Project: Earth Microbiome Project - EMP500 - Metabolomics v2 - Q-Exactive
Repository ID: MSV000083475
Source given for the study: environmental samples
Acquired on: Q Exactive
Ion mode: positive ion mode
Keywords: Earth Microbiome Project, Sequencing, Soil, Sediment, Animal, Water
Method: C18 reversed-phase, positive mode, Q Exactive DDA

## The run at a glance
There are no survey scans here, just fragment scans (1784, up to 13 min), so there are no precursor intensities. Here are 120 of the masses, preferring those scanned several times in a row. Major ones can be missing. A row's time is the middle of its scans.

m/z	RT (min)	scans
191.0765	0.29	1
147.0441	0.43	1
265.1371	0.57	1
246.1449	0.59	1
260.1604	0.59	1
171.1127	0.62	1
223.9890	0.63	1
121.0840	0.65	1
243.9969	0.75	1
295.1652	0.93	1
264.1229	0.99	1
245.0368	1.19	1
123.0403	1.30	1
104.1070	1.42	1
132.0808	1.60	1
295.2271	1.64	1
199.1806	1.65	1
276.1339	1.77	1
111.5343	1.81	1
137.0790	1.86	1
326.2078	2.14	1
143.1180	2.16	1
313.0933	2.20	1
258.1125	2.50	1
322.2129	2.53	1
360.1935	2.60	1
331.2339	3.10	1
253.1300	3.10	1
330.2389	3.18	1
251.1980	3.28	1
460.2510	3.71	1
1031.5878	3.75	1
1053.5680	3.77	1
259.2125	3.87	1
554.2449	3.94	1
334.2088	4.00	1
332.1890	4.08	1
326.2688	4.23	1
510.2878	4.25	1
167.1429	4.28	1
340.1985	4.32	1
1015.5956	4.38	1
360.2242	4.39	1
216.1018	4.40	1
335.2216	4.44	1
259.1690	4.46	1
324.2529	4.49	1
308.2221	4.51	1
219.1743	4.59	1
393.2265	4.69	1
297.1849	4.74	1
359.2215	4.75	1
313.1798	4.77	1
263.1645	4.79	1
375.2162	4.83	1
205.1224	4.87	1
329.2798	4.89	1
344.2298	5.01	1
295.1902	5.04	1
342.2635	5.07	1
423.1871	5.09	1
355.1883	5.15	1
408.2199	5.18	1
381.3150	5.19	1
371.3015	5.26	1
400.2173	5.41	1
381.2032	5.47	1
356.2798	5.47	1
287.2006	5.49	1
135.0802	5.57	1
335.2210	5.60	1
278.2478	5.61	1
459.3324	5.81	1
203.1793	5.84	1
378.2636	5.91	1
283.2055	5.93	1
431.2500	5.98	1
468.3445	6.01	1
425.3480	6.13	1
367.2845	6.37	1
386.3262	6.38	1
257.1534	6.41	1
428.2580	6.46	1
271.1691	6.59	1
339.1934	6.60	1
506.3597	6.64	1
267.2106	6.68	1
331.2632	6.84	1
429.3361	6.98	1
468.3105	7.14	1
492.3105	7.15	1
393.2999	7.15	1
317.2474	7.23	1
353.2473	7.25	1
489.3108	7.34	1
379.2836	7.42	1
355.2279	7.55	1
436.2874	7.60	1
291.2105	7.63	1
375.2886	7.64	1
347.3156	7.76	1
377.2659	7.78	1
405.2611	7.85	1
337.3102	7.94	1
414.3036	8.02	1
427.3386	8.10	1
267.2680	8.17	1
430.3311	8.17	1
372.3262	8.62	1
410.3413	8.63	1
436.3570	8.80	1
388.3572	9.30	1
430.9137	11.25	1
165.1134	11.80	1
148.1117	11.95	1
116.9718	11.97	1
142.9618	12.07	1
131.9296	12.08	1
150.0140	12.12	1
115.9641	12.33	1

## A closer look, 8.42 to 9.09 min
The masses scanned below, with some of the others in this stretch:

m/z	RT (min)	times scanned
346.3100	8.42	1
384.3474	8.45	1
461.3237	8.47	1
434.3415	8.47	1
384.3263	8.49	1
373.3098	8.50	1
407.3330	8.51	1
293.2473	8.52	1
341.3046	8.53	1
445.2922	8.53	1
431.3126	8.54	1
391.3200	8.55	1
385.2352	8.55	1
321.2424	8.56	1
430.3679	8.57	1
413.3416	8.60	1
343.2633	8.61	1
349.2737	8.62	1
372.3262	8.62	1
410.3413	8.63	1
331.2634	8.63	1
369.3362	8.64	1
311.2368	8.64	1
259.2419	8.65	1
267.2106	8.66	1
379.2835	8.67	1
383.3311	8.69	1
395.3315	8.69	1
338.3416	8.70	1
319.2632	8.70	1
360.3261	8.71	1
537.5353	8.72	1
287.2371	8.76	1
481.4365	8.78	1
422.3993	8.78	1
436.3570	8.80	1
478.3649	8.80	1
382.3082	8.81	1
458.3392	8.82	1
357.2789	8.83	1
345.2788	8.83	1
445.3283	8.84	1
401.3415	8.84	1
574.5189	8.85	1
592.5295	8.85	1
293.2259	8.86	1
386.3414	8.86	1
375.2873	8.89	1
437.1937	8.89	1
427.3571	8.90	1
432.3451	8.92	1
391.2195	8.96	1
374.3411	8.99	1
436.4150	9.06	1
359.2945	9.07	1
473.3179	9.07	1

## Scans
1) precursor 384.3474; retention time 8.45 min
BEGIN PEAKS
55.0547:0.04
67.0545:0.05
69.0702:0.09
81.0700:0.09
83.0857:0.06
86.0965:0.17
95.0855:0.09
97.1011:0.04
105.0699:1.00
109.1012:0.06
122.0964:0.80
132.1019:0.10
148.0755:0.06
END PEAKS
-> C23H46NO3+; most likely C23H45NO3 as [M+H]+. No structure assigned. Confidence 0.97.
Assigned peaks:
- 55.0547: C4H7+
- 67.0545: C5H7+
- 69.0702: C5H9+
- 81.0700: C6H9+
- 83.0857: C6H11+
- 86.0965: C5H12N+
- 95.0855: C7H11+
- 105.0699: C8H9+
- 109.1012: C8H13+
- 122.0964: C8H12N+
- 132.1019: C6H14NO2+

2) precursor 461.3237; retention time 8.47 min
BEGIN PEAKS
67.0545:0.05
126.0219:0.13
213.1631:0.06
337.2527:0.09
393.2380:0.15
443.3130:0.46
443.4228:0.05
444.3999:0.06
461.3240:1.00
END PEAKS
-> Ion formula probably C26H46NaO5+. This scan alone may not settle the call. Confidence 0.72.
Assigned peaks:
- 67.0545: C5H7+
- 213.1631: C16H21+
- 337.2527: C24H33O+
- 443.3130: C26H44NaO4+ (loss of H2O)
- 461.3240: C26H46NaO5+ (precursor)

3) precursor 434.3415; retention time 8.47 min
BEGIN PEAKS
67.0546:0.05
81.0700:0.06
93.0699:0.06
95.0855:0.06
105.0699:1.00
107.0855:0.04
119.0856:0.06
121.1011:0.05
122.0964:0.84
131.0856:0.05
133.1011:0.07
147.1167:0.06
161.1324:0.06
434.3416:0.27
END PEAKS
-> C30H44NO+; most likely C30H43NO as [M+H]+. No structure assigned. Confidence 0.85.
Assigned peaks:
- 67.0546: C5H7+
- 81.0700: C6H9+
- 93.0699: C7H9+
- 95.0855: C7H11+
- 105.0699: C8H9+
- 107.0855: C8H11+
- 119.0856: C9H11+
- 121.1011: C9H13+
- 122.0964: C8H12N+
- 131.0856: C10H11+
- 133.1011: C10H13+
- 147.1167: C11H15+
- 161.1324: C12H17+
- 434.3416: C30H44NO+ (precursor)

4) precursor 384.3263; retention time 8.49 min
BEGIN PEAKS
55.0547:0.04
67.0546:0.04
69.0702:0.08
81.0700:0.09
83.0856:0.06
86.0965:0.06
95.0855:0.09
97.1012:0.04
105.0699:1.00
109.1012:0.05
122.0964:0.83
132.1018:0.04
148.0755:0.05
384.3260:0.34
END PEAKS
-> C26H42NO+; most likely C26H41NO as [M+H]+. No structure assigned. Confidence 0.74. Class: Fatty Acyls.
Assigned peaks:
- 55.0547: C4H7+
- 67.0546: C5H7+
- 69.0702: C5H9+
- 81.0700: C6H9+
- 83.0856: C6H11+
- 86.0965: C5H12N+
- 95.0855: C7H11+
- 105.0699: C8H9+
- 109.1012: C8H13+
- 122.0964: C8H12N+
- 148.0755: C9H10NO+
- 384.3260: C26H42NO+ (precursor)

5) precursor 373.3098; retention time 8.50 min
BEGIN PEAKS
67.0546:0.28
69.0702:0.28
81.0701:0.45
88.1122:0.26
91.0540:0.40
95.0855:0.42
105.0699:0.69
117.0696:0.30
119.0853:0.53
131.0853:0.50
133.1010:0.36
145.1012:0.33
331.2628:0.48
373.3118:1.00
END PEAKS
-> Ion formula C25H41O2+; adduct and structure open. Confidence 0.97.
Assigned peaks:
- 67.0546: C5H7+
- 69.0702: C5H9+
- 81.0701: C6H9+
- 91.0540: C7H7+
- 95.0855: C7H11+
- 105.0699: C8H9+
- 117.0696: C9H9+
- 119.0853: C9H11+
- 131.0853: C10H11+
- 133.1010: C10H13+
- 145.1012: C11H13+
- 331.2628: C22H35O2+ (loss of C3H6)
- 373.3118: C25H41O2+ (precursor)

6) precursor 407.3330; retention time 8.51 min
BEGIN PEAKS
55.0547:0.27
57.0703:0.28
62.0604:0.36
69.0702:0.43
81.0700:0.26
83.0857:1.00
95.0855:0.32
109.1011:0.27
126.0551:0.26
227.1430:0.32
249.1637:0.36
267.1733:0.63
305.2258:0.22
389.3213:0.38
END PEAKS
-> Precursor loses H2O to 389.3213. Low-mass fragments fit 126.0551 C6H8NO2+, 109.1011 C8H13+, 95.0855 C7H11+, 83.0857 C6H11+, 81.0700 C6H9+, 69.0702 C5H9+, 62.0604 C2H8NO+, 57.0703 C4H9+, 55.0547 C4H7+.

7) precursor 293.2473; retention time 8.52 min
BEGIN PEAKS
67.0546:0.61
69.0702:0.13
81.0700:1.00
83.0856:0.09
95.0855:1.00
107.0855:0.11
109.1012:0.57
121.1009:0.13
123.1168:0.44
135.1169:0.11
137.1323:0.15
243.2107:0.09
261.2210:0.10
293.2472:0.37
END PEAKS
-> A weak lead: FA 18:3 methyl ester, C19H32O2, [M+H]+. Confidence 0.59.
Assigned peaks:
- 67.0546: C5H7+
- 69.0702: C5H9+
- 81.0700: C6H9+
- 83.0856: C6H11+
- 95.0855: C7H11+ (loss of C12H22O2)
- 107.0855: C8H11+ (loss of C11H22O2)
- 109.1012: C8H13+ (loss of C11H20O2)
- 121.1009: C9H13+ (loss of C10H20O2)
- 123.1168: C9H15+ (loss of C10H18O2)
- 135.1169: C10H15+ (loss of C9H18O2)
- 137.1323: C10H17+ (loss of C9H16O2)
- 243.2107: C18H27+
- 261.2210: C18H29O+ (loss of CH4O)
- 293.2472: C19H33O2+ (precursor)

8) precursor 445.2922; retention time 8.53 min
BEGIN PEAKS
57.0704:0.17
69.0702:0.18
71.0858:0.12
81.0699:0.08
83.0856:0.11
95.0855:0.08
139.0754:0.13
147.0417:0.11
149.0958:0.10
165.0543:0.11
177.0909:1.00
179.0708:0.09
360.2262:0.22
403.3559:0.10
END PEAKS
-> Ion formula probably C25H42NaO5+. This ion alone may not settle the call. Confidence 0.53.
Assigned peaks:
- 57.0704: C4H9+
- 69.0702: C5H9+
- 71.0858: C5H11+
- 81.0699: C6H9+
- 83.0856: C6H11+
- 95.0855: C7H11+
- 139.0754: C8H11O2+
- 147.0417: C7H8NaO2+
- 149.0958: C10H13O+
- 165.0543: C9H9O3+
- 177.0909: C11H13O2+
- 179.0708: C10H11O3+
- 360.2262: C20H33NaO4+•

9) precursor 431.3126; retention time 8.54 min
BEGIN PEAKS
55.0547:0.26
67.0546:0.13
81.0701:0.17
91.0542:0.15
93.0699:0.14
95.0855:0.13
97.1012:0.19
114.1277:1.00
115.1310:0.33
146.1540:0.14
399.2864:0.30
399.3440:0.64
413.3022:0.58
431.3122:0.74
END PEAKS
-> Ion formula C25H44NaO4+; adduct and structure open. This ion alone may not settle the call. Confidence 0.92.
Assigned peaks:
- 55.0547: C4H7+
- 67.0546: C5H7+
- 81.0701: C6H9+
- 91.0542: C7H7+
- 93.0699: C7H9+
- 95.0855: C7H11+
- 97.1012: C7H13+
- 399.2864: C24H40NaO3+ (loss of CH4O)
- 413.3022: C25H42NaO3+ (loss of H2O)
- 431.3122: C25H44NaO4+ (precursor)

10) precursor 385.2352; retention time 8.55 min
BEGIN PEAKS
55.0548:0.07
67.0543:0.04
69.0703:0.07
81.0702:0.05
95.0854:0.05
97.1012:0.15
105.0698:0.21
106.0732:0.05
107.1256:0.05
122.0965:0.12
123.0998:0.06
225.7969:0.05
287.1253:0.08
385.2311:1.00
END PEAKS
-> Low-mass fragments fit 122.0965 C8H12N+, 105.0698 C8H9+, 97.1012 C7H13+, 95.0854 C7H11+, 81.0702 C6H9+, 69.0703 C5H9+, 67.0543 C5H7+.

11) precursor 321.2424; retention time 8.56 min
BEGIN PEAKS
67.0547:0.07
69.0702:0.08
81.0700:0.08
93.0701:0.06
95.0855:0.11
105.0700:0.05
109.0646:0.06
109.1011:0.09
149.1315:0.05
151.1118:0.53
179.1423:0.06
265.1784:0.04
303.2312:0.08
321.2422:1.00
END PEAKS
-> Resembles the [M+H-H2O]+ spectrum of FA 18:3;O (m/z 277.2162); the precursor differs by +C2H4O. (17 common, 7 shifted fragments) Ion formula C20H33O3+. The scaffold is a hypothesis.
Assigned peaks:
- 67.0547: C5H7+
- 69.0702: C5H9+
- 81.0700: C6H9+
- 93.0701: C7H9+
- 95.0855: C7H11+
- 105.0700: C8H9+
- 109.0646: C7H9O+
- 109.1011: C8H13+
- 149.1315: C11H17+ (loss of C9H16O3)
- 151.1118: C10H15O+ (loss of C10H18O2)
- 179.1423: C12H19O+ (loss of C8H14O2)
- 303.2312: C20H31O2+ (loss of H2O)
- 321.2422: C20H33O3+ (precursor)

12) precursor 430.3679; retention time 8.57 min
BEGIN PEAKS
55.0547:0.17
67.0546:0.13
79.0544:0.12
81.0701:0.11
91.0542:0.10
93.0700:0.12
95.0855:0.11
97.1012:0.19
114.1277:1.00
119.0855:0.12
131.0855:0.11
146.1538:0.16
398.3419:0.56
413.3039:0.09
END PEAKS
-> Ion formula probably C28H48NO2+. Confidence 0.80.
Assigned peaks:
- 55.0547: C4H7+
- 67.0546: C5H7+
- 79.0544: C6H7+
- 81.0701: C6H9+
- 91.0542: C7H7+
- 93.0700: C7H9+
- 95.0855: C7H11+
- 97.1012: C7H13+
- 114.1277: C7H16N+
- 119.0855: C9H11+
- 131.0855: C10H11+
- 146.1538: C8H20NO+
- 398.3419: C27H44NO+ (loss of CH4O)

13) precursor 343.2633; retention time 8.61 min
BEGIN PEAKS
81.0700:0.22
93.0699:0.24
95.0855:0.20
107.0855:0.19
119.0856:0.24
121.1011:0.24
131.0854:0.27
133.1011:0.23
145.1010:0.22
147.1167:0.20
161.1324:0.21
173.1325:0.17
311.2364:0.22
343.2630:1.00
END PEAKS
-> Probably FA 22:6 methyl ester, C23H34O2, as [M+H]+. Confidence 0.74.
Assigned peaks:
- 81.0700: C6H9+
- 93.0699: C7H9+
- 95.0855: C7H11+
- 107.0855: C8H11+
- 119.0856: C9H11+
- 121.1011: C9H13+
- 131.0854: C10H11+
- 133.1011: C10H13+
- 145.1010: C11H13+ (loss of C12H22O2)
- 147.1167: C11H15+ (loss of C12H20O2)
- 161.1324: C12H17+ (loss of C11H18O2)
- 173.1325: C13H17+ (loss of C10H18O2)
- 311.2364: C22H31O+ (loss of CH4O)
- 343.2630: C23H35O2+ (precursor)

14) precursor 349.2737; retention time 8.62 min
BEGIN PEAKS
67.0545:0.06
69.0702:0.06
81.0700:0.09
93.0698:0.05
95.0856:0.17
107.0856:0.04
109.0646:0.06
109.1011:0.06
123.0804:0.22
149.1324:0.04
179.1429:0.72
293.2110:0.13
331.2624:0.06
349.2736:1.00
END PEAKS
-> Tentatively 12,15-Epoxy-13,14-dimethyleicosa-10,12,14-trienoic acid, CCCCCc1oc(C=CCCCCCCCCC(=O)O)c(C)c1C or a related isomer (C22H36O3, [M+H]+). Confidence 0.53.
Assigned peaks:
- 67.0545: C5H7+
- 69.0702: C5H9+
- 81.0700: C6H9+
- 93.0698: C7H9+
- 95.0856: C7H11+
- 107.0856: C8H11+
- 109.0646: C7H9O+
- 109.1011: C8H13+
- 123.0804: C8H11O+
- 149.1324: C11H17+
- 179.1429: C12H19O+ (loss of C10H18O2)
- 293.2110: C18H29O3+ (loss of C4H8)
- 331.2624: C22H35O2+ (loss of H2O)
- 349.2736: C22H37O3+ (precursor)

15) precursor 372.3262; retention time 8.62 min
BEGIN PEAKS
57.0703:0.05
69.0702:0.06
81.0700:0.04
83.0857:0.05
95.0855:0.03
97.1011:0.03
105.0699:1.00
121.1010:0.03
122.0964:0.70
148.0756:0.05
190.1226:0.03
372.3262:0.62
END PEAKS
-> C25H42NO+; most likely C25H41NO as [M+H]+. No structure assigned. Confidence 0.93.
Assigned peaks:
- 57.0703: C4H9+
- 69.0702: C5H9+
- 83.0857: C6H11+
- 105.0699: C8H9+
- 122.0964: C8H12N+
- 148.0756: C9H10NO+
- 372.3262: C25H42NO+ (precursor)

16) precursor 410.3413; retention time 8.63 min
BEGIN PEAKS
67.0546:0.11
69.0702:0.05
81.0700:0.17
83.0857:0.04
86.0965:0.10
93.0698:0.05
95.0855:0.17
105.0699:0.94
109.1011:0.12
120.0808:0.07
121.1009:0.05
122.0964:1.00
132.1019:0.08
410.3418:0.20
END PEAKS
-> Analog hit: FA 18:2 amide of phenethylamine | [M+H]+ | delta +26.0157 | +C2H2. 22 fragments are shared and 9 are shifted. Ion C28H44NO+, neutral C28H43NO. Suggests C2H2 more (two carbons and a double bond).
Assigned peaks:
- 81.0700: C6H9+
- 83.0857: C6H11+
- 86.0965: C5H12N+
- 93.0698: C7H9+
- 95.0855: C7H11+
- 105.0699: C8H9+
- 109.1011: C8H13+
- 120.0808: C8H10N+
- 121.1009: C9H13+
- 122.0964: C8H12N+
- 410.3418: C28H44NO+ (precursor)

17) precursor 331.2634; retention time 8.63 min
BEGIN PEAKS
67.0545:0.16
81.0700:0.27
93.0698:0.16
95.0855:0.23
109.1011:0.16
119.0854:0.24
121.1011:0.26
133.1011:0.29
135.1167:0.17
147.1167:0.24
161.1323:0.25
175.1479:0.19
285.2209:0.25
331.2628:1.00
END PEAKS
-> A weak lead: FA 22:4;O, C22H36O3, [M+H-H2O]+. Confidence 0.80.
Assigned peaks:
- 67.0545: C5H7+
- 81.0700: C6H9+
- 93.0698: C7H9+
- 95.0855: C7H11+
- 109.1011: C8H13+
- 119.0854: C9H11+
- 121.1011: C9H13+
- 133.1011: C10H13+ (loss of C12H22O2)
- 135.1167: C10H15+ (loss of C12H20O2)
- 147.1167: C11H15+ (loss of C11H20O2)
- 161.1323: C12H17+ (loss of C10H18O2)
- 175.1479: C13H19+ (loss of C9H16O2)
- 285.2209: C20H29O+ (loss of C2H6O)
- 331.2628: C22H35O2+ (precursor)

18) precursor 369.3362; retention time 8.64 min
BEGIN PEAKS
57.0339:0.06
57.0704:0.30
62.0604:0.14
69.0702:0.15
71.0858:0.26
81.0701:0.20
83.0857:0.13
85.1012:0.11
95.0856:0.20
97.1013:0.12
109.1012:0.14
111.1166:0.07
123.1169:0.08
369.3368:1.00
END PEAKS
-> Probably MG 20:0, C23H46O4, as [M+H-H2O]+. Confidence 0.79.
Assigned peaks:
- 57.0339: C3H5O+
- 57.0704: C4H9+
- 69.0702: C5H9+
- 71.0858: C5H11+
- 81.0701: C6H9+
- 83.0857: C6H11+
- 85.1012: C6H13+
- 95.0856: C7H11+
- 97.1013: C7H13+
- 109.1012: C8H13+
- 111.1166: C8H15+
- 123.1169: C9H15+
- 369.3368: C23H45O3+ (precursor)

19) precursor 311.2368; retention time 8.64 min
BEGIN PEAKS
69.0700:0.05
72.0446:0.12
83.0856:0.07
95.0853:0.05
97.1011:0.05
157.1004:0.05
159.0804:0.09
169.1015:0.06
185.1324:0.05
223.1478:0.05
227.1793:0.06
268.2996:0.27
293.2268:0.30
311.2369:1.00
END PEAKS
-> Ion formula probably C22H31O+. Confidence 0.84.
Assigned peaks:
- 69.0700: C5H9+
- 83.0856: C6H11+
- 95.0853: C7H11+
- 97.1011: C7H13+
- 157.1004: C12H13+ (loss of C10H18O)
- 159.0804: C11H11O+ (loss of C11H20)
- 169.1015: C13H13+ (loss of C9H18O)
- 185.1324: C14H17+ (loss of C8H14O)
- 223.1478: C17H19+ (loss of C5H12O)
- 227.1793: C17H23+ (loss of C5H8O)
- 293.2268: C22H29+ (loss of H2O)
- 311.2369: C22H31O+ (precursor)

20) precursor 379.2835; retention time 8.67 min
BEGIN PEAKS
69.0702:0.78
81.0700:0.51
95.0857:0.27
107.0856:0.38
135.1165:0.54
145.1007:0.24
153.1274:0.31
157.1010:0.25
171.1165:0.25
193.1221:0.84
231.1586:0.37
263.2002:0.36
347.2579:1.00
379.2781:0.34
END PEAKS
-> Ion formula probably C23H39O4+. Confidence 0.59.
Assigned peaks:
- 69.0702: C5H9+
- 81.0700: C6H9+
- 95.0857: C7H11+
- 107.0856: C8H11+
- 135.1165: C10H15+
- 145.1007: C11H13+
- 153.1274: C10H17O+
- 157.1010: C12H13+
- 171.1165: C13H15+
- 193.1221: C12H17O2+ (loss of C11H22O2)
- 231.1586: C12H23O4+ (loss of C11H16)
- 263.2002: C17H27O2+ (loss of C6H12O2)
- 347.2579: C22H35O3+ (loss of CH4O)

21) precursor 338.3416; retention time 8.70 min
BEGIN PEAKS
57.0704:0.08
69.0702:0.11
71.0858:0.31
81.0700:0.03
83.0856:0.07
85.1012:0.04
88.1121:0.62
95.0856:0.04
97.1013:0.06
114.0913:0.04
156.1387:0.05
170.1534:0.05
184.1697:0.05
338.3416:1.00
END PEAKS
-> C22H44NO+; most likely C22H43NO as [M+H]+. No structure assigned. Confidence 0.97. Class: Fatty Acyls.
Candidates for C22H43NO [M+H]+, with the chance of each:
- 17% CCCCC=CCCCCCCCCCCC(=O)NCCCCC (in silico)
- 83% not listed
Assigned peaks:
- 57.0704: C4H9+
- 69.0702: C5H9+
- 71.0858: C5H11+
- 81.0700: C6H9+
- 83.0856: C6H11+
- 85.1012: C6H13+
- 88.1121: C5H14N+
- 95.0856: C7H11+
- 97.1013: C7H13+
- 114.0913: C6H12NO+
- 156.1387: C9H18NO+ (loss of C13H26)
- 170.1534: C10H20NO+ (loss of C12H24)
- 184.1697: C11H22NO+ (loss of C11H22)
- 338.3416: C22H44NO+ (precursor)

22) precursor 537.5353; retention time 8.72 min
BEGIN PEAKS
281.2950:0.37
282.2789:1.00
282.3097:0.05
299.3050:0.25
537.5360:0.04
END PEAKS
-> [M+H]+ of C34H68N2O2; probably N-[2-(hexadecanoylamino)ethyl]hexadecanamide, CCCCCCCCCCCCCCCC(=O)NCCNC(=O)CCCCCCCCCCCCCCC or a near isomer. Confidence 0.72.
Assigned peaks:
- 281.2950: C18H37N2+
- 282.2789: C18H36NO+
- 299.3050: C18H39N2O+
- 537.5360: C34H69N2O2+ (precursor)

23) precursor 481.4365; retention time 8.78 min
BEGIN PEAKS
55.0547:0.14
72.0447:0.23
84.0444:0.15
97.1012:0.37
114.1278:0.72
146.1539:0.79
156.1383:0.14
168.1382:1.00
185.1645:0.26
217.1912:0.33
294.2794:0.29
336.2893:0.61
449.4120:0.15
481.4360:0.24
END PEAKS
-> Ion formula probably C29H57N2O3+. This ion alone may not settle the call. Confidence 0.78.
Assigned peaks:
- 55.0547: C4H7+
- 72.0447: C3H6NO+
- 84.0444: C4H6NO+
- 97.1012: C7H13+
- 114.1278: C7H16N+
- 146.1539: C8H20NO+
- 156.1383: C9H18NO+
- 168.1382: C10H18NO+
- 185.1645: C10H21N2O+
- 217.1912: C11H25N2O2+
- 294.2794: C19H36NO+ (loss of C10H21NO2)
- 336.2893: C21H38NO2+ (loss of C8H19NO)
- 481.4360: C29H57N2O3+ (precursor)

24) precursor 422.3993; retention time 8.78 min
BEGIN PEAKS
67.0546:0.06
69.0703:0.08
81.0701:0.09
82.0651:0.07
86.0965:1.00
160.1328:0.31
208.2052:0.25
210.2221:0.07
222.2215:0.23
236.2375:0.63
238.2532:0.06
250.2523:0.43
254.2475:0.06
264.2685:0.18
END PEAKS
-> Ion formula C27H52NO2+; adduct and structure open. Confidence 0.93.
Assigned peaks:
- 67.0546: C5H7+
- 69.0703: C5H9+
- 81.0701: C6H9+
- 82.0651: C5H8N+
- 86.0965: C5H12N+
- 160.1328: C8H18NO2+
- 208.2052: C14H26N+
- 210.2221: C14H28N+
- 222.2215: C15H28N+
- 236.2375: C16H30N+ (loss of C11H22O2)
- 238.2532: C16H32N+ (loss of C11H20O2)
- 250.2523: C17H32N+ (loss of C10H20O2)
- 254.2475: C16H32NO+ (loss of C11H20O)
- 264.2685: C18H34N+ (loss of C9H18O2)

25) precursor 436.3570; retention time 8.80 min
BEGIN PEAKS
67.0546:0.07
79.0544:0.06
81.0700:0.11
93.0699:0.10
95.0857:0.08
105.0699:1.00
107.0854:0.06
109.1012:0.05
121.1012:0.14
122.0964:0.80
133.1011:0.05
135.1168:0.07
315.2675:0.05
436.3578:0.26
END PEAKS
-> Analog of FA 22:4 amide of tyramine; mass difference -15.9949, -O. (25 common, 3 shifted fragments) That gives C30H45NO ([M+H]+). Most simply one oxygen fewer (a deoxy form), position undetermined. The link is tentative.
Assigned peaks:
- 79.0544: C6H7+
- 81.0700: C6H9+
- 93.0699: C7H9+
- 95.0857: C7H11+
- 105.0699: C8H9+
- 107.0854: C8H11+
- 109.1012: C8H13+
- 121.1012: C9H13+
- 122.0964: C8H12N+
- 133.1011: C10H13+
- 135.1168: C10H15+
- 315.2675: C22H35O+ (loss of C8H11N)
- 436.3578: C30H46NO+ (precursor)

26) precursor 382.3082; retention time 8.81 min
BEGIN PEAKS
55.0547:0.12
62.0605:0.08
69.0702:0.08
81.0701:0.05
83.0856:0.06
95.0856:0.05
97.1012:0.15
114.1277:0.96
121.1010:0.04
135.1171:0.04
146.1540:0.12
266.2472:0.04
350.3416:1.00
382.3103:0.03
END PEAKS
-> C24H41NNaO+; most likely C24H41NO as [M+Na]+. No structure assigned. This ion alone may not settle the call. Confidence 0.85.
Assigned peaks:
- 55.0547: C4H7+
- 62.0605: C2H8NO+
- 69.0702: C5H9+
- 81.0701: C6H9+
- 83.0856: C6H11+
- 95.0856: C7H11+
- 97.1012: C7H13+
- 114.1277: C7H16N+
- 121.1010: C9H13+
- 135.1171: C10H15+
- 146.1540: C8H20NO+
- 382.3103: C24H41NNaO+ (precursor)

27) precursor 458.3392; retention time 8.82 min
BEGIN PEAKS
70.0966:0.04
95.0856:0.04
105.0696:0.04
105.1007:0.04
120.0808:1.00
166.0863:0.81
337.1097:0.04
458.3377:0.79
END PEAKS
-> Comes out with scan 25, and the two masses fit one molecule, C30H45NO, as [M+H]+ there and [M+Na]+ here. The ion is then C30H45NNaO+.
Assigned peaks:
- 95.0856: C7H11+
- 120.0808: C8H10N+
- 458.3377: C30H45NNaO+ (precursor)

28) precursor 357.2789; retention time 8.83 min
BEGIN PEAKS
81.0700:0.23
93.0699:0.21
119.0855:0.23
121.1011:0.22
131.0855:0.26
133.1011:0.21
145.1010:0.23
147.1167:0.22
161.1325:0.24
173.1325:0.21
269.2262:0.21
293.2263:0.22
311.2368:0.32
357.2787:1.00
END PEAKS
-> Ion formula C24H37O2+; adduct and structure open. Confidence 1.00.
Assigned peaks:
- 81.0700: C6H9+
- 93.0699: C7H9+
- 119.0855: C9H11+
- 121.1011: C9H13+
- 131.0855: C10H11+
- 133.1011: C10H13+
- 145.1010: C11H13+
- 147.1167: C11H15+
- 161.1325: C12H17+ (loss of C12H20O2)
- 173.1325: C13H17+ (loss of C11H20O2)
- 269.2262: C20H29+ (loss of C4H8O2)
- 293.2263: C22H29+
- 311.2368: C22H31O+ (loss of C2H6O)
- 357.2787: C24H37O2+ (precursor)

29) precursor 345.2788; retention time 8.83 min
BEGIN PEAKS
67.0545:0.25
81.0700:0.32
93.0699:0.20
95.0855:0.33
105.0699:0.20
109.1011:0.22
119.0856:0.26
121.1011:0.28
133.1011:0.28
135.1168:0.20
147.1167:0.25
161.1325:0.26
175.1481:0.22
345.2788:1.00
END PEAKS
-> A weak lead: FA 22:4;O methyl ester, C23H38O3, [M+H-H2O]+. Confidence 0.58.
Assigned peaks:
- 67.0545: C5H7+
- 81.0700: C6H9+
- 93.0699: C7H9+
- 95.0855: C7H11+
- 105.0699: C8H9+
- 109.1011: C8H13+
- 119.0856: C9H11+
- 121.1011: C9H13+
- 133.1011: C10H13+
- 135.1168: C10H15+
- 147.1167: C11H15+ (loss of C12H22O2)
- 161.1325: C12H17+ (loss of C11H20O2)
- 175.1481: C13H19+ (loss of C10H18O2)
- 345.2788: C23H37O2+ (precursor)

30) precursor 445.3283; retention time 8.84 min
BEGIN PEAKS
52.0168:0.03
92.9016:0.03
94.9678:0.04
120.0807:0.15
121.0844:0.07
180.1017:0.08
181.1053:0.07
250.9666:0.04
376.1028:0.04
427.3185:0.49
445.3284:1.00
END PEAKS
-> Precursor loses H2O to 427.3185. Low-mass fragments fit 120.0807 C8H10N+.

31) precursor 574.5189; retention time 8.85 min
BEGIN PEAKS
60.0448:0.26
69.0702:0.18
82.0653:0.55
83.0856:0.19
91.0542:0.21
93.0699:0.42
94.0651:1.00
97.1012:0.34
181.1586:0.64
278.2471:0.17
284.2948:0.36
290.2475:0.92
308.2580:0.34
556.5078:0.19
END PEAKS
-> Tentatively CCCCCCCCCCCCCCCCCC(=O)NC(CO)(CO)CCc1ccc(CCCCCCCC)cc1 or a related isomer (C37H67NO3, [M+H]+). Confidence 0.67.
Assigned peaks:
- 60.0448: C2H6NO+
- 69.0702: C5H9+
- 82.0653: C5H8N+
- 83.0856: C6H11+
- 91.0542: C7H7+
- 93.0699: C7H9+
- 94.0651: C6H8N+
- 97.1012: C7H13+
- 181.1586: C12H21O+
- 278.2471: C18H32NO+
- 284.2948: C18H38NO+
- 290.2475: C19H32NO+
- 308.2580: C19H34NO2+
- 556.5078: C37H66NO2+ (loss of H2O)

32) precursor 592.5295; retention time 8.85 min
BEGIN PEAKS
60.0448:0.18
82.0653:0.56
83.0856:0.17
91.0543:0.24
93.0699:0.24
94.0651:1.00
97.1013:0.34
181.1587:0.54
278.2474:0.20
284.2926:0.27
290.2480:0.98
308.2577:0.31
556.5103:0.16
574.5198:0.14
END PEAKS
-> Ion formula probably C37H70NO4+. This ion alone may not settle the call. Confidence 0.78.
Assigned peaks:
- 60.0448: C2H6NO+
- 82.0653: C5H8N+
- 83.0856: C6H11+
- 91.0543: C7H7+
- 93.0699: C7H9+
- 94.0651: C6H8N+
- 97.1013: C7H13+
- 181.1587: C12H21O+
- 278.2474: C18H32NO+
- 290.2480: C19H32NO+
- 308.2577: C19H34NO2+
- 556.5103: C37H66NO2+ (loss of 2 H2O)
- 574.5198: C37H68NO3+ (loss of H2O)

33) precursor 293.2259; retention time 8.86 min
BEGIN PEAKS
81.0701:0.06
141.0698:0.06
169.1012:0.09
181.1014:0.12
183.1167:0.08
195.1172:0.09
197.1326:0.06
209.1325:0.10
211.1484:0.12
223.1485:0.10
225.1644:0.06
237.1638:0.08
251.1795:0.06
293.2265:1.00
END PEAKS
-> Ion formula C22H29+; adduct and structure open. This ion alone may not settle the call. Confidence 0.91.
Assigned peaks:
- 81.0701: C6H9+
- 141.0698: C11H9+ (loss of C11H20)
- 169.1012: C13H13+ (loss of C9H16)
- 181.1014: C14H13+ (loss of C8H16)
- 183.1167: C14H15+ (loss of C8H14)
- 195.1172: C15H15+ (loss of C7H14)
- 197.1326: C15H17+ (loss of C7H12)
- 209.1325: C16H17+ (loss of C6H12)
- 211.1484: C16H19+ (loss of C6H10)
- 223.1485: C17H19+ (loss of C5H10)
- 225.1644: C17H21+ (loss of C5H8)
- 237.1638: C18H21+ (loss of C4H8)
- 251.1795: C19H23+ (loss of C3H6)
- 293.2265: C22H29+ (precursor)

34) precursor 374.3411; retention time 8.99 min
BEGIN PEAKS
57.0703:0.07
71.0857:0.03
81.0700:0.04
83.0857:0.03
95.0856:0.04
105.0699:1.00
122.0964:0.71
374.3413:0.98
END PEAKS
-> C25H44NO+; most likely C25H43NO as [M+H]+. No structure assigned. Confidence 0.97. Class: Fatty Acyls.
Assigned peaks:
- 57.0703: C4H9+
- 105.0699: C8H9+
- 122.0964: C8H12N+
- 374.3413: C25H44NO+ (precursor)

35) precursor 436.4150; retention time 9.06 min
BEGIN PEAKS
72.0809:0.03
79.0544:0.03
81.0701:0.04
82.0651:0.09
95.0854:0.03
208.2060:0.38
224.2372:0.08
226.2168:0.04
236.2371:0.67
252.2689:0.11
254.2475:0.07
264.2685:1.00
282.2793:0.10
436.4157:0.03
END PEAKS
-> Lipid: Cer 28:1;O2 (C28H55NO3, [M+H-H2O]+).
Assigned peaks:
- 81.0701: C6H9+
- 82.0651: C5H8N+
- 208.2060: C14H26N+
- 224.2372: C15H30N+
- 226.2168: C14H28NO+
- 236.2371: C16H30N+
- 252.2689: C17H34N+ (loss of C11H20O2)
- 254.2475: C16H32NO+ (loss of C12H22O)
- 264.2685: C18H34N+ (loss of C10H20O2)
- 282.2793: C18H36NO+ (loss of C10H18O)
- 436.4157: C28H54NO2+ (precursor)

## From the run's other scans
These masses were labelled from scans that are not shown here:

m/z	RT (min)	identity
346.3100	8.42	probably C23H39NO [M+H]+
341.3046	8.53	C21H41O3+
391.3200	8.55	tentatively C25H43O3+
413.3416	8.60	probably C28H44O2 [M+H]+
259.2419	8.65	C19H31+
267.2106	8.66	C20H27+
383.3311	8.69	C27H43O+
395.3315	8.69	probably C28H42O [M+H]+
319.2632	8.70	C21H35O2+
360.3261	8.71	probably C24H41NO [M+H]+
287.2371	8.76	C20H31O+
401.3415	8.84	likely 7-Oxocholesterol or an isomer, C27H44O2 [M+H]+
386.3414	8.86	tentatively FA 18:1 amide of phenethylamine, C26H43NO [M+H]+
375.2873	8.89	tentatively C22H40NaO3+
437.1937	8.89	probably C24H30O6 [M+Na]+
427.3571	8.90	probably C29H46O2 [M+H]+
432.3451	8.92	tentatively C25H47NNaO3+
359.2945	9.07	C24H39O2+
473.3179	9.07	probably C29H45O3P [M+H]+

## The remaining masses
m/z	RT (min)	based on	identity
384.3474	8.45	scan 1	probably C23H45NO3 [M+H]+
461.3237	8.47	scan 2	tentatively C26H46NaO5+
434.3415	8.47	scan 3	probably C30H43NO [M+H]+
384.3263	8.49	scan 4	probably C26H41NO [M+H]+
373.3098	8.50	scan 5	C25H41O2+
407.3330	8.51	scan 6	unassigned
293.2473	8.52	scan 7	tentatively FA 18:3 methyl ester, C19H32O2 [M+H]+
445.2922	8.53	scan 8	tentatively C25H42NaO5+
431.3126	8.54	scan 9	probably C25H44NaO4+
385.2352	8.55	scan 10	unassigned
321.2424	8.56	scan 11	C20H33O3+
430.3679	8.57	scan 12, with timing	probably [M+NH4]+ of the molecule that gives 413.3416 (C28H44O2)
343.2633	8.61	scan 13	likely FA 22:6 methyl ester, C23H34O2 [M+H]+
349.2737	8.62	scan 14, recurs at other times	tentatively 12,15-Epoxy-13,14-dimethyleicosa-10,12,14-trienoic acid or an isomer, C22H36O3 [M+H]+ (perhaps background, or a peak's tail)
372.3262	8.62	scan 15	probably C25H41NO [M+H]+
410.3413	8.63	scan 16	probably C28H43NO [M+H]+
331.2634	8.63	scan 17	tentatively FA 22:4;O, C22H36O3 [M+H-H2O]+
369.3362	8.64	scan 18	likely MG 20:0, C23H46O4 [M+H-H2O]+
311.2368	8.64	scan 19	tentatively C22H31O+
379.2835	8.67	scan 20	tentatively C23H39O4+
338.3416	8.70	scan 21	probably C22H43NO [M+H]+
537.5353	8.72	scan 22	likely N-[2-(hexadecanoylamino)ethyl]hexadecanamide or an isomer, C34H68N2O2 [M+H]+, usually a lab contaminant
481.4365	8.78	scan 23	tentatively C29H57N2O3+
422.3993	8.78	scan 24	C27H52NO2+
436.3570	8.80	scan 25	probably C30H45NO [M+H]+
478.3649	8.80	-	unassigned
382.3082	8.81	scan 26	probably C24H41NO [M+Na]+
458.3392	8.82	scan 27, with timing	probably [M+Na]+ of the molecule that gives 436.3570 (C30H45NO)
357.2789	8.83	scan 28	C24H37O2+
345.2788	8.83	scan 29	tentatively FA 22:4;O methyl ester, C23H38O3 [M+H-H2O]+
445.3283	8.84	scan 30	unassigned
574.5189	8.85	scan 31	tentatively CCCCCCCCCCCCCCCCCC(=O)NC(CO)(CO)CCc1ccc(CCCCCCCC)cc1 or an isomer, C37H67NO3 [M+H]+
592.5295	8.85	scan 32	tentatively C37H70NO4+
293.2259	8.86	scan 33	probably C22H29+
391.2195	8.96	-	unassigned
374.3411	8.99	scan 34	probably C25H43NO [M+H]+
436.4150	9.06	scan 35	Cer 28:1;O2, C28H55NO3 [M+H-H2O]+

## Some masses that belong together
- At 8.60 min, 2 masses probably come from one molecule, C28H44O2: 413.3416 [M+H]+ and 430.3679 [M+NH4]+.
- At 8.80 min, 2 masses probably come from one molecule, C30H45NO: 436.3570 [M+H]+ and 458.3392 [M+Na]+.